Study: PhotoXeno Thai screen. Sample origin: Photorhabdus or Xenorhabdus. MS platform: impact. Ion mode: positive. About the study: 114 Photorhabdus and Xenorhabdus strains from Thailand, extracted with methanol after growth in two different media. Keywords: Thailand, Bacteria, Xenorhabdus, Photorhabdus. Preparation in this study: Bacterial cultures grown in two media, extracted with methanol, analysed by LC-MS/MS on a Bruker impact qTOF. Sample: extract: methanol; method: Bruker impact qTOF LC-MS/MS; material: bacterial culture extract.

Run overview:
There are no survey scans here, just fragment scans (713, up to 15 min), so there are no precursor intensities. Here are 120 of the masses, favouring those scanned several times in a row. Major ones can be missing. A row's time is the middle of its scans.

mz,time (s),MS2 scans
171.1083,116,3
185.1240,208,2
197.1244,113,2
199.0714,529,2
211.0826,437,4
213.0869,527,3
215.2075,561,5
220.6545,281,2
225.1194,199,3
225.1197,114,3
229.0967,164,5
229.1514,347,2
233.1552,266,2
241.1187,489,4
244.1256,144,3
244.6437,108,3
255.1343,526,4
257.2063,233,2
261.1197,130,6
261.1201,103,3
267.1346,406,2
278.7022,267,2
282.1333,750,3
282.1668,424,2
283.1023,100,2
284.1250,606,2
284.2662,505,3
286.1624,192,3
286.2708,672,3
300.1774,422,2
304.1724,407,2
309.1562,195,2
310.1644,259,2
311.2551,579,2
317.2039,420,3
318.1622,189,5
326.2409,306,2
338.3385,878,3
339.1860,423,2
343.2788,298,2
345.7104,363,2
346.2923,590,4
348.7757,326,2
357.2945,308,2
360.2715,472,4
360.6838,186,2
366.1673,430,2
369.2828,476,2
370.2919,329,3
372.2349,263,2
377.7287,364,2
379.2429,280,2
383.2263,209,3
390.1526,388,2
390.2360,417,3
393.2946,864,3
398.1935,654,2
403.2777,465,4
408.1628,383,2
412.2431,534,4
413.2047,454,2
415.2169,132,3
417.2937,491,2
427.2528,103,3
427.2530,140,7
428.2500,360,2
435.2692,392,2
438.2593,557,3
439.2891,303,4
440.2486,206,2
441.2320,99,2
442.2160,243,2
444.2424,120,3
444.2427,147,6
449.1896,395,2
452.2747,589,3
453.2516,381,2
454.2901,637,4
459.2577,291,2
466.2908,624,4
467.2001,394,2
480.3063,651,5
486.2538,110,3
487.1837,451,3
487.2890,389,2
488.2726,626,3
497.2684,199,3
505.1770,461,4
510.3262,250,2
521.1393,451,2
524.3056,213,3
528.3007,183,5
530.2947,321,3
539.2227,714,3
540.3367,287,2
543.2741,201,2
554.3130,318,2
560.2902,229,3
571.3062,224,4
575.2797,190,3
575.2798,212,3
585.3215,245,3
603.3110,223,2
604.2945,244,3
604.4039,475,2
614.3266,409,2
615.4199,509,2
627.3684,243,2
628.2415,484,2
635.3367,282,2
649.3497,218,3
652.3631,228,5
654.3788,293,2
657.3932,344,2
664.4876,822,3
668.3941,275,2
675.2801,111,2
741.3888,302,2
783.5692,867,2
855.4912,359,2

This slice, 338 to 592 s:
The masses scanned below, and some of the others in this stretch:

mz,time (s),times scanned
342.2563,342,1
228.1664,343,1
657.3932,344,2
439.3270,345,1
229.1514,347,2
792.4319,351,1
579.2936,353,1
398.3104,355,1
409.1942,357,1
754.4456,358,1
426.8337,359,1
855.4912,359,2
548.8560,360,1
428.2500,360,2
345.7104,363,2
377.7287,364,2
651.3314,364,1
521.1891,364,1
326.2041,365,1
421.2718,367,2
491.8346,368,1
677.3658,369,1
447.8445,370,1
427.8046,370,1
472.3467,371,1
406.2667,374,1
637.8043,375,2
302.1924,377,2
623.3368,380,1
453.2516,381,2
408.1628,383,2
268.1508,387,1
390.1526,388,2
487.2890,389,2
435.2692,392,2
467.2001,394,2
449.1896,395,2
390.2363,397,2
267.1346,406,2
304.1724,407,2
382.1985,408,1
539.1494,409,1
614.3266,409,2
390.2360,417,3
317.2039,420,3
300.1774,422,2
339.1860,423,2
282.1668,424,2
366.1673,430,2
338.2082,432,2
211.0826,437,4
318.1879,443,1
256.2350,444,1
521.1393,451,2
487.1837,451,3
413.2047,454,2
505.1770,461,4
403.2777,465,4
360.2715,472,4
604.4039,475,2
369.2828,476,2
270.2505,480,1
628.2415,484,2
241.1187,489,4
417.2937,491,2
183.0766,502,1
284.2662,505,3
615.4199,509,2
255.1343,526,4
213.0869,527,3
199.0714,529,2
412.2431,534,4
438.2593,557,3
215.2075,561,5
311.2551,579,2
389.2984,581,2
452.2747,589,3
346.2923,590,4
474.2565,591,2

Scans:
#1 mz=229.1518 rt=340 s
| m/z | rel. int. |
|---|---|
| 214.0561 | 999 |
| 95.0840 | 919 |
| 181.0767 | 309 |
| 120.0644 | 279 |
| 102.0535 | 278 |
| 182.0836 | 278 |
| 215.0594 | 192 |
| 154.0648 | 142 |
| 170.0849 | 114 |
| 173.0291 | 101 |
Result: Best ion formula, uncertain: C11H21N2O3+. May be an in-source fragment. Much of the strong signal is not assigned to this ion.

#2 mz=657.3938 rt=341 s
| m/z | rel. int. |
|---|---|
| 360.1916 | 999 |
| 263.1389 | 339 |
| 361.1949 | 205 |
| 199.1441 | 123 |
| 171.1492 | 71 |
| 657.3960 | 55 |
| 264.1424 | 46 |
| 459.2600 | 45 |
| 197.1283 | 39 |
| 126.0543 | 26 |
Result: [M+H]+ of C34H52N6O7; probably CC(C)C(N)C(=O)NC(C(=O)NC(C(=O)N1CCCC1C(=O)N1CCCC1C(=O)NC(Cc1ccccc1)C(=O)O)C(C)C)C(C)C or a near isomer. Estimated probability 0.72.
Peak formulas, by exact mass: 657.3960: C34H53N6O7+ precursor; 459.2600: C24H35N4O5+ (C10H18N2O2 lost); 199.1441: C10H19N2O2+; 171.1492: C9H19N2O+

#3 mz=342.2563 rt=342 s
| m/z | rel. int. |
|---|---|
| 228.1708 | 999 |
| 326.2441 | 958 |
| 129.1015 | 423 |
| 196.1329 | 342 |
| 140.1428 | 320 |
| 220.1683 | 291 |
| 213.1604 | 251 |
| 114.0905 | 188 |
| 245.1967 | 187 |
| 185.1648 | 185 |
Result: Low-mass fragments fit 140.1428 C9H18N+. Formula: undetermined. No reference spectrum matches.

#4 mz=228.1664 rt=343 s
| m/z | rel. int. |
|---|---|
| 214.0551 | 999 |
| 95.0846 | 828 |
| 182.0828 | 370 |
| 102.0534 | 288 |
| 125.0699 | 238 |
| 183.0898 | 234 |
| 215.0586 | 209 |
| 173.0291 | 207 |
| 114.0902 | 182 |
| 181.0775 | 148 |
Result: Low-mass fragments fit 102.0534 C4H8NO2+. Formula: undetermined. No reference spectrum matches.

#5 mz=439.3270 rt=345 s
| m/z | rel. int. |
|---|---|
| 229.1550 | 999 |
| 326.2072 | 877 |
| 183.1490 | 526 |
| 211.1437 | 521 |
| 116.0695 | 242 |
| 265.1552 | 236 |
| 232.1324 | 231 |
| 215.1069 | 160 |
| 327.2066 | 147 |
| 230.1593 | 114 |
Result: Low-mass fragments fit 116.0695 C5H10NO2+. Candidate ion formulas, none certain: C28H43N2O2+, score 0.13. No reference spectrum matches.

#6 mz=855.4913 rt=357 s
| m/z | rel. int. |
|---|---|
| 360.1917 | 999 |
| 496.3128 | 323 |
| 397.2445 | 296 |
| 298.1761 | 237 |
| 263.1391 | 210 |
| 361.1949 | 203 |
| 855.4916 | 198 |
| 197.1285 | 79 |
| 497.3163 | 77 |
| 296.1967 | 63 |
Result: Tentatively CC(C)C(NC(=O)C(NC(=O)C1CCCN1C(=O)C(N)C(C)O)C(C)C)C(=O)NC(C(=O)N1CCCC1C(=O)N1CCCC1C(=O)NC(Cc1ccccc1)C(=O)O)C(C)C or a related isomer (C43H66N8O10, [M+H]+). Estimated probability 0.62.
Peak formulas, by exact mass: 855.4916: C43H67N8O10+ precursor; 197.1285: C10H17N2O2+

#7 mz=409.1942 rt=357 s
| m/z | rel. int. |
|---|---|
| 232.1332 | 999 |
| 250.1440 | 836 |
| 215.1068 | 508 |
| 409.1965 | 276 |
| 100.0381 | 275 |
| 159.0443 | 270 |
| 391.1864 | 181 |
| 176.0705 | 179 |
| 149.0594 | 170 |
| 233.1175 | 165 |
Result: C20H29N2O7+; most likely C20H28N2O7 as [M+H]+. No structure assigned. Estimated probability 0.84.
Peak formulas, by exact mass: 409.1965: C20H29N2O7+ precursor; 391.1864: C20H27N2O6+ (H2O lost); 250.1440: C14H20NO3+ (C6H9NO4 lost); 233.1175: C14H17O3+ (C6H12N2O4 lost); 232.1332: C14H18NO2+ (C6H11NO5 lost); 215.1068: C14H15O2+ (C6H14N2O5 lost); 176.0705: C10H10NO2+; 159.0443: C10H7O2+; 149.0594: C9H9O2+; 100.0381: C4H6NO2+
Chance of each structure: 0.06 Bacillcoumacin B, CC(=O)NCC(O)C(O)C(=O)NC(CC(C)C)C1Cc2cccc(O)c2C(=O)O1 as [M+H]+; 0.04 Bacillcoumacin D, CC(C)CC(NC(=O)C(O)C1CCC(=O)O1)C1Cc2cccc(O)c2C(=O)O1 as [M+NH4]+; 0.90 none of these

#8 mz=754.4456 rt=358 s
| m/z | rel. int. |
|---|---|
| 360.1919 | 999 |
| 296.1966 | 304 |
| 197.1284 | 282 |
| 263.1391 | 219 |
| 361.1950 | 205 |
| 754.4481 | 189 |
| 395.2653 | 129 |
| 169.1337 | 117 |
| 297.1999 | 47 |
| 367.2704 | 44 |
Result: C39H60N7O8+; most likely C39H59N7O8 as [M+H]+. No structure assigned. Estimated probability 0.89.
Peak formulas, by exact mass: 754.4481: C39H60N7O8+ precursor; 197.1284: C10H17N2O2+; 169.1337: C9H17N2O+
Chance of each structure for C39H59N7O8 [M+H]+: 0.12 CC(C)C(N)C(=O)N1CCCC1C(=O)NC(C(=O)NC(C(=O)N1CCCC1C(=O)N1CCCC1C(=O)NC(Cc1ccccc1)C(=O)O)C(C)C)C(C)C (in silico); 0.88 none of these

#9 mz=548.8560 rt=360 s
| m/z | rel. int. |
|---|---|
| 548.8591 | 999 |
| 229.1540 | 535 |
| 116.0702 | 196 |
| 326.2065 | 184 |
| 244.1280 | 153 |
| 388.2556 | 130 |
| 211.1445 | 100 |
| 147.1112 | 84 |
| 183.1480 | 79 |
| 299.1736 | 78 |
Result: Low-mass fragments fit 116.0702 C5H10NO2+. Formula: undetermined. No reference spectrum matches.

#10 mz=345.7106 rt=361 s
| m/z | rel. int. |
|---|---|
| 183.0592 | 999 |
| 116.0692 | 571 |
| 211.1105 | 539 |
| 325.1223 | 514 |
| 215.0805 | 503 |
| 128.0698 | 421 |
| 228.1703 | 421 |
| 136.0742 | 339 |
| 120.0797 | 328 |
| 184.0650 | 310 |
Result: Low-mass fragments fit 116.0692 C5H10NO2+. Formula: undetermined. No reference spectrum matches.

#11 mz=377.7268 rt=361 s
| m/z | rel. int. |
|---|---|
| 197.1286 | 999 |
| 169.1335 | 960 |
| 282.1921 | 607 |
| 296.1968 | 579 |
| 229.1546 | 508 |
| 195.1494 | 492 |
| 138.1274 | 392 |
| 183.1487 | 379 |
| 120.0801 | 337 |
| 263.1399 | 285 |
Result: Low-mass fragments fit 138.1274 C9H16N+. Formula: undetermined. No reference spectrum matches.

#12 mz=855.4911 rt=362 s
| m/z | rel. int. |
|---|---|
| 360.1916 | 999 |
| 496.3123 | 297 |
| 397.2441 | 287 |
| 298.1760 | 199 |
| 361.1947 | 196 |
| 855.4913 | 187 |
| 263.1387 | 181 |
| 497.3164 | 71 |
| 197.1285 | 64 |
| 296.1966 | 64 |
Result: Tentatively CC(C)C(NC(=O)C(NC(=O)C1CCCN1C(=O)C(N)C(C)O)C(C)C)C(=O)NC(C(=O)N1CCCC1C(=O)N1CCCC1C(=O)NC(Cc1ccccc1)C(=O)O)C(C)C or a related isomer (C43H66N8O10, [M+H]+). Estimated probability 0.62. Likely class: Polypeptides.
Peak formulas, by exact mass: 855.4913: C43H67N8O10+ precursor; 197.1285: C10H17N2O2+

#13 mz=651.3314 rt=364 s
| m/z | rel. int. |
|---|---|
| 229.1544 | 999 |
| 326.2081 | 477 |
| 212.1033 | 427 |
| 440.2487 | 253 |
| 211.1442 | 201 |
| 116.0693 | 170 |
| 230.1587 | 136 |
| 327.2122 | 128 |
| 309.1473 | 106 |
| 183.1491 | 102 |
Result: C30H47N6O10+; most likely C30H46N6O10 as [M+H]+. No structure assigned. This scan alone may not settle the call. Estimated probability 0.88.
Peak formulas, by exact mass: 229.1544: C11H21N2O3+; 211.1442: C11H19N2O2+; 183.1491: C10H19N2O+; 116.0693: C5H10NO2+

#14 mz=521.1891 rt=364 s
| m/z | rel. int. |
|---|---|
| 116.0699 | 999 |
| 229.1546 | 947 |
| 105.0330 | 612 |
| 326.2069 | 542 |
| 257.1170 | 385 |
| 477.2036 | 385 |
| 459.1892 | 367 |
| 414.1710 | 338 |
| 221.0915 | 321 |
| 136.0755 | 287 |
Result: Mass differences fit CO2 to 477.2036. Low-mass fragments fit 116.0699 C5H10NO2+. Candidate ion formulas, none certain: C21H33N2O13+, score 0.14. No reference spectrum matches.

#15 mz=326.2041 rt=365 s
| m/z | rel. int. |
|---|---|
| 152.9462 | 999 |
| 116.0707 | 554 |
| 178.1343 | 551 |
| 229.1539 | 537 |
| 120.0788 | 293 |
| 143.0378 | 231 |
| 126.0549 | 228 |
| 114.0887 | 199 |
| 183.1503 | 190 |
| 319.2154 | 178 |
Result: C16H28N3O4+; most likely C16H27N3O4 as [M+H]+. No structure assigned. This scan alone may not settle the call. Estimated probability 0.71.
Peak formulas, by exact mass: 229.1539: C11H21N2O3+ (C5H7NO lost); 183.1503: C10H19N2O+ (C6H9NO3 lost); 126.0549: C6H8NO2+; 116.0707: C5H10NO2+

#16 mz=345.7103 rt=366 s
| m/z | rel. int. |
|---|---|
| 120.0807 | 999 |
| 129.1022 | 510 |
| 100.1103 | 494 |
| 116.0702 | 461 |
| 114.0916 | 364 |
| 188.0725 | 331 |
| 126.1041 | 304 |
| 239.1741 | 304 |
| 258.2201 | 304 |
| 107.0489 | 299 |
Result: Low-mass fragments fit 116.0702 C5H10NO2+, 100.1103 C6H14N+. Formula: undetermined. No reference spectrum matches.

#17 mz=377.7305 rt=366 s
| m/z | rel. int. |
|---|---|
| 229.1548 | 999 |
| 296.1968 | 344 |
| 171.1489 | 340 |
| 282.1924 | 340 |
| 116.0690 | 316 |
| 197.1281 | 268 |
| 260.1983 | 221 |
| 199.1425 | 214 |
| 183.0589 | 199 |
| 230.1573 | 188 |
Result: Low-mass fragments fit 116.0690 C5H10NO2+. Formula: undetermined. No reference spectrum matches.

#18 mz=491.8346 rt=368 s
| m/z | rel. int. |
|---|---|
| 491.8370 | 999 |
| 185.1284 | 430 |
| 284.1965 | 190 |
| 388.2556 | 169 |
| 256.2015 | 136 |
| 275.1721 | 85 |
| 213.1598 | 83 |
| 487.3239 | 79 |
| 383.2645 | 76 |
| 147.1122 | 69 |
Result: Formula: undetermined. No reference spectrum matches.

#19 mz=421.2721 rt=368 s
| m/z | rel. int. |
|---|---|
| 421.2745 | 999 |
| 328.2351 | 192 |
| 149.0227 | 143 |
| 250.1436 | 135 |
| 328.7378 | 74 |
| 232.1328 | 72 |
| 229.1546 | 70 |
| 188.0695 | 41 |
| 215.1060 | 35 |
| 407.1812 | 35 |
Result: Formula: undetermined. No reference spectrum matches.

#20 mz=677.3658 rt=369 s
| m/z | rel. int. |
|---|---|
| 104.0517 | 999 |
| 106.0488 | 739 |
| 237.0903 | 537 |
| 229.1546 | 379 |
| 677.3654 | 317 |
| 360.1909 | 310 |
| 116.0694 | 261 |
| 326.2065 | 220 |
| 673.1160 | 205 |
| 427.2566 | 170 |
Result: Low-mass fragments fit 116.0694 C5H10NO2+, 106.0488 C3H8NO3+. Formula: undetermined. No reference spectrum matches.

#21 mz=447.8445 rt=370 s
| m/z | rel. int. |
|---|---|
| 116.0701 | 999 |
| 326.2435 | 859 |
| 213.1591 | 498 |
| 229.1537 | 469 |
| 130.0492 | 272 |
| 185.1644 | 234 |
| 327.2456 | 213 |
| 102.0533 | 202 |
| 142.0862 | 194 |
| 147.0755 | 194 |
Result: Low-mass fragments fit 116.0701 C5H10NO2+, 102.0533 C4H8NO2+. Formula: undetermined. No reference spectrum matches.

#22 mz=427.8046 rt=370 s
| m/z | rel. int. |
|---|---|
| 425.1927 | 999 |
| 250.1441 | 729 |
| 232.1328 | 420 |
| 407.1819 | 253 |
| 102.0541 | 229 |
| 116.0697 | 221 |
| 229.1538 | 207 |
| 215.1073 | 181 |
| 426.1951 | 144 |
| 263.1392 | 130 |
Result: Low-mass fragments fit 116.0697 C5H10NO2+, 102.0541 C4H8NO2+. Formula: undetermined. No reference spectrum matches.

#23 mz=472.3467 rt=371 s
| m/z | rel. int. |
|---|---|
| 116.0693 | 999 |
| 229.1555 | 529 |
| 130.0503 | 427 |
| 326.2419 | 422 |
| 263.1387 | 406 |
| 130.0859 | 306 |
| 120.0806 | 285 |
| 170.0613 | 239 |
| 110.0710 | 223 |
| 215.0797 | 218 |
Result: Low-mass fragments fit 116.0693 C5H10NO2+. Formula: undetermined. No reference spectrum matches.

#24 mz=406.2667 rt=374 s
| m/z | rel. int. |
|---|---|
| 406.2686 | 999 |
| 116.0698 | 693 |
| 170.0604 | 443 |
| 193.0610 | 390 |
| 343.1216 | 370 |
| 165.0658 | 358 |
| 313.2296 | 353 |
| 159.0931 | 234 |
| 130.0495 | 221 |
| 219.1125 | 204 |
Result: Low-mass fragments fit 116.0698 C5H10NO2+. Formula: undetermined. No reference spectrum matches.

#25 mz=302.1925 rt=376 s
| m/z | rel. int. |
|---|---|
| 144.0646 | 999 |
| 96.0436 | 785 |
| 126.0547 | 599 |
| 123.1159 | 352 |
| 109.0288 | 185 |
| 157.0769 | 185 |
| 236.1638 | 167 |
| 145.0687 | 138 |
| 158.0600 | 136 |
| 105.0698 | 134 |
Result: Best ion formula, uncertain: C15H28NO5+. Estimated probability 0.61.
Peak formulas, by exact mass: 236.1638: C14H22NO2+; 158.0600: C10H8NO+; 144.0646: C6H10NO3+ (C9H18O2 lost); 126.0547: C6H8NO2+ (C9H20O3 lost); 123.1159: C9H15+ (C6H13NO5 lost); 109.0288: C6H5O2+; 105.0698: C8H9+; 96.0436: C5H6NO+

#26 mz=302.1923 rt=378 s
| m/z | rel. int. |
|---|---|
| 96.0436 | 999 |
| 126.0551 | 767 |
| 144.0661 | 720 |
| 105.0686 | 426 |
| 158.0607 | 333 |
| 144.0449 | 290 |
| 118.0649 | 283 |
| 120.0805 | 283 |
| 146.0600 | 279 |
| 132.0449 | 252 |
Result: Best ion formula, uncertain: C15H28NO5+. This scan alone may not settle the call. Estimated probability 0.68.
Peak formulas, by exact mass: 158.0607: C10H8NO+; 146.0600: C9H8NO+; 144.0661: C6H10NO3+ (C9H18O2 lost); 144.0449: C9H6NO+; 132.0449: C8H6NO+; 126.0551: C6H8NO2+ (C9H20O3 lost); 118.0649: C8H8N+; 105.0686: C8H9+; 96.0436: C5H6NO+

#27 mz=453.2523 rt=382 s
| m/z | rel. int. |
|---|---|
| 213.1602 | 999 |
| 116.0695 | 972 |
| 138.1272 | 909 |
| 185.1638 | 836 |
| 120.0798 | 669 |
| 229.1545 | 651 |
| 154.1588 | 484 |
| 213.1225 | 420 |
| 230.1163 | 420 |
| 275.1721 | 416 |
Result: Low-mass fragments fit 154.1588 C10H20N+, 116.0695 C5H10NO2+. Formula: undetermined. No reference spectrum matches.

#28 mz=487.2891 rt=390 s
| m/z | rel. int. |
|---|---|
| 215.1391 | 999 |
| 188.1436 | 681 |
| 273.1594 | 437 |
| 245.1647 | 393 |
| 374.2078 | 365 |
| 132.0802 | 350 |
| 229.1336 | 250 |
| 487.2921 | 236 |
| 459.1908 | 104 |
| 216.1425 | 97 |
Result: C26H39N4O5+; most likely C26H38N4O5 as [M+H]+. No structure assigned. Estimated probability 0.76.
Peak formulas, by exact mass: 487.2921: C26H39N4O5+ precursor; 273.1594: C16H21N2O2+; 245.1647: C15H21N2O+; 229.1336: C14H17N2O+; 215.1391: C10H19N2O3+; 188.1436: C13H18N+; 132.0802: C9H10N+

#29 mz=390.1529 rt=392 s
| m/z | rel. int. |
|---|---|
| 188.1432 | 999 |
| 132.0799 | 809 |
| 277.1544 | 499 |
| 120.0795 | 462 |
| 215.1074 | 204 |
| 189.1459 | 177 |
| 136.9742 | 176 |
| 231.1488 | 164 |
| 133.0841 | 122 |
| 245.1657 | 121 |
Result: C20H24NO7+; most likely C20H23NO7 as [M+H]+. No structure assigned. This scan alone may not settle the call. Estimated probability 0.86.
Peak formulas, by exact mass: 215.1074: C14H15O2+ (C6H9NO5 lost); 188.1432: C13H18N+; 132.0799: C9H10N+
Chance of each structure for C20H23NO7 [M+H]+: 0.46 AI-77-F, CC(C)CC(NC(=O)C(O)C1C=CC(=O)O1)C1Cc2cccc(O)c2C(=O)O1; 0.54 none of these

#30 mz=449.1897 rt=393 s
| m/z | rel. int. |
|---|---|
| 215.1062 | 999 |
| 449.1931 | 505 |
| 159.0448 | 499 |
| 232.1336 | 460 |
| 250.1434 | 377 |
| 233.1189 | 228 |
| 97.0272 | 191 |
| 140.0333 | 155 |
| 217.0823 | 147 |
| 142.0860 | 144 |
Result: Tentatively CC(=O)NC1CC(=O)OC1C(O)C(=O)NC(CC(C)C)C1Cc2cccc(O)c2C(=O)O1 or a related isomer (C22H28N2O8, [M+H]+). Estimated probability 0.51.
Peak formulas, by exact mass: 449.1931: C22H29N2O8+ precursor; 250.1434: C14H20NO3+ (C8H9NO5 lost); 232.1336: C14H18NO2+; 215.1062: C14H15O2+; 159.0448: C10H7O2+; 142.0860: C7H12NO2+; 140.0333: C6H6NO3+; 97.0272: C5H5O2+
Chance of each structure for C22H28N2O8 [M+H]+: 0.42 CC(=O)NC1CC(=O)OC1C(O)C(=O)NC(CC(C)C)C1Cc2cccc(O)c2C(=O)O1; 0.58 none of these

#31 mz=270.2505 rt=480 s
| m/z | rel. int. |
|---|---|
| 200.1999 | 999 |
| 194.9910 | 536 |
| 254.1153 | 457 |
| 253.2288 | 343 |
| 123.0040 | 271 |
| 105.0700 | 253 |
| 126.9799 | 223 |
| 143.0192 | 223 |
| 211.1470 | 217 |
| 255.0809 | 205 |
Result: Formula: undetermined. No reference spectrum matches.

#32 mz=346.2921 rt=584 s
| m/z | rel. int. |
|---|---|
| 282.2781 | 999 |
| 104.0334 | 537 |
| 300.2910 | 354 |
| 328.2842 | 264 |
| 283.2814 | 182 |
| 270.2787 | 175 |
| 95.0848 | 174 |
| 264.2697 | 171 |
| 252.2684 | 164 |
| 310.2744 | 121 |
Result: Best ion formula, uncertain: C19H40NO4+. This scan alone may not settle the call. Estimated probability 0.76.
Peak formulas, by exact mass: 328.2842: C19H38NO3+ (H2O lost); 310.2744: C19H36NO2+ (2 H2O lost); 300.2910: C18H38NO2+ (CH2O2 lost); 282.2781: C18H36NO+ (CH2O2 + H2O lost); 270.2787: C17H36NO+ (C2H4O3 lost); 264.2697: C18H34N+; 252.2684: C17H34N+ (C2H6O4 lost); 104.0334: C3H6NO3+; 95.0848: C7H11+

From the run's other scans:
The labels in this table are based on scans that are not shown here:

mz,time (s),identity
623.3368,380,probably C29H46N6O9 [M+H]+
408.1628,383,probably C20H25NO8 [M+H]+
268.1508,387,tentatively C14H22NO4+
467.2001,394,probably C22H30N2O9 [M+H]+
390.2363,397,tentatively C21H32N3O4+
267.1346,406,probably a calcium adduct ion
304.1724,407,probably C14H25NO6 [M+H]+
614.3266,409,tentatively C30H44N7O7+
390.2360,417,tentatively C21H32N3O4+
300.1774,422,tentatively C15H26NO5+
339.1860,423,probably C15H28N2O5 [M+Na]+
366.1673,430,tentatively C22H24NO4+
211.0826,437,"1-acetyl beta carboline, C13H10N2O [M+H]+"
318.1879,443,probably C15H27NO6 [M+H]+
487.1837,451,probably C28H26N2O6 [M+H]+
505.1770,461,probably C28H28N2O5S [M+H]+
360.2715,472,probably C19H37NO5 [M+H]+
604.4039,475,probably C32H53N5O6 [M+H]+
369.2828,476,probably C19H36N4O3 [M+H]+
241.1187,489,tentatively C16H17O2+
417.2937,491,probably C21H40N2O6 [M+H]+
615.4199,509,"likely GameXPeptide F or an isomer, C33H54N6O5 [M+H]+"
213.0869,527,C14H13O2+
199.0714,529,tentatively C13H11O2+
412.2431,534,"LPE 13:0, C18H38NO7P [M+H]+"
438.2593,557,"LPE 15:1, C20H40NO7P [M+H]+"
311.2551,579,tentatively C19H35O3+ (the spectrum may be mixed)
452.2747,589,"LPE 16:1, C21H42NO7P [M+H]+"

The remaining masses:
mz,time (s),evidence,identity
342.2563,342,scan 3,unknown
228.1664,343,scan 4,unknown
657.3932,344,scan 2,"likely CC(C)C(N)C(=O)NC(C(=O)NC(C(=O)N1CCCC1C(=O)N1CCCC1C(=O)NC(Cc1ccccc1)C(=O)O)C(C)C)C(C)C or an isomer, C34H52N6O7 [M+H]+"
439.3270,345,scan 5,unknown
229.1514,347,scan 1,tentatively C11H21N2O3+ (the spectrum may be mixed)
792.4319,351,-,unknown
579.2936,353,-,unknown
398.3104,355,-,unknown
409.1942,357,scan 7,probably C20H28N2O7 [M+H]+
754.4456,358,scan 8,probably C39H59N7O8 [M+H]+
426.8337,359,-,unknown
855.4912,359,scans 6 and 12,"tentatively CC(C)C(NC(=O)C(NC(=O)C1CCCN1C(=O)C(N)C(C)O)C(C)C)C(=O)NC(C(=O)N1CCCC1C(=O)N1CCCC1C(=O)NC(Cc1ccccc1)C(=O)O)C(C)C or an isomer, C43H66N8O10 [M+H]+"
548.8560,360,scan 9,unknown
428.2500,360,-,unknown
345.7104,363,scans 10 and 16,unknown
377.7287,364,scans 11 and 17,unknown
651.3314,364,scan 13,probably C30H46N6O10 [M+H]+
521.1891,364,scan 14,unknown
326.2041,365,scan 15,probably C16H27N3O4 [M+H]+
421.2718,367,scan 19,unknown
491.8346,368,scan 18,unknown
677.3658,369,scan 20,unknown
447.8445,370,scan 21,unknown
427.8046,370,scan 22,unknown
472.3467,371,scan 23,unknown
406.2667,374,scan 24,unknown
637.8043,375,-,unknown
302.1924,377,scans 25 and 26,tentatively C15H28NO5+
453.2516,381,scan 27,unknown
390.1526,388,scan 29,probably C20H23NO7 [M+H]+
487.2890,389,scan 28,probably C26H38N4O5 [M+H]+
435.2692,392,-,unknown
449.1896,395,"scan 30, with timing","tentatively CC(=O)NC1CC(=O)OC1C(O)C(=O)NC(CC(C)C)C1Cc2cccc(O)c2C(=O)O1 or an isomer, C22H28N2O8 [M+H]+, though it may just be [M+H-H2O]+ of the molecule that gives 467.2001 (C22H30N2O9)"
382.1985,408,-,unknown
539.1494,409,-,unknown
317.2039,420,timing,probably [M+H]+ of the molecule that gives 339.1860 (C15H28N2O5)
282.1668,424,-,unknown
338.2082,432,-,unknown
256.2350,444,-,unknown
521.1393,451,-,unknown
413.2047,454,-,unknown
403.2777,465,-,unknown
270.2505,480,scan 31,unknown
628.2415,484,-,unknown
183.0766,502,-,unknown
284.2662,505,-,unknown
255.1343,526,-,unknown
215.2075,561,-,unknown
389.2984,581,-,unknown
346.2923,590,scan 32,tentatively C19H40NO4+
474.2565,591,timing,probably [M+Na]+ of the molecule that gives 452.2747 (LPE 16:1)

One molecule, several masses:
- At 423 s, 2 masses probably come from one molecule, C15H28N2O5: 339.1860 [M+Na]+ and 317.2039 [M+H]+.
- At 589 s, 2 masses probably come from one molecule, LPE 16:1 (C21H42NO7P): 452.2747 [M+H]+ and 474.2565 [M+Na]+.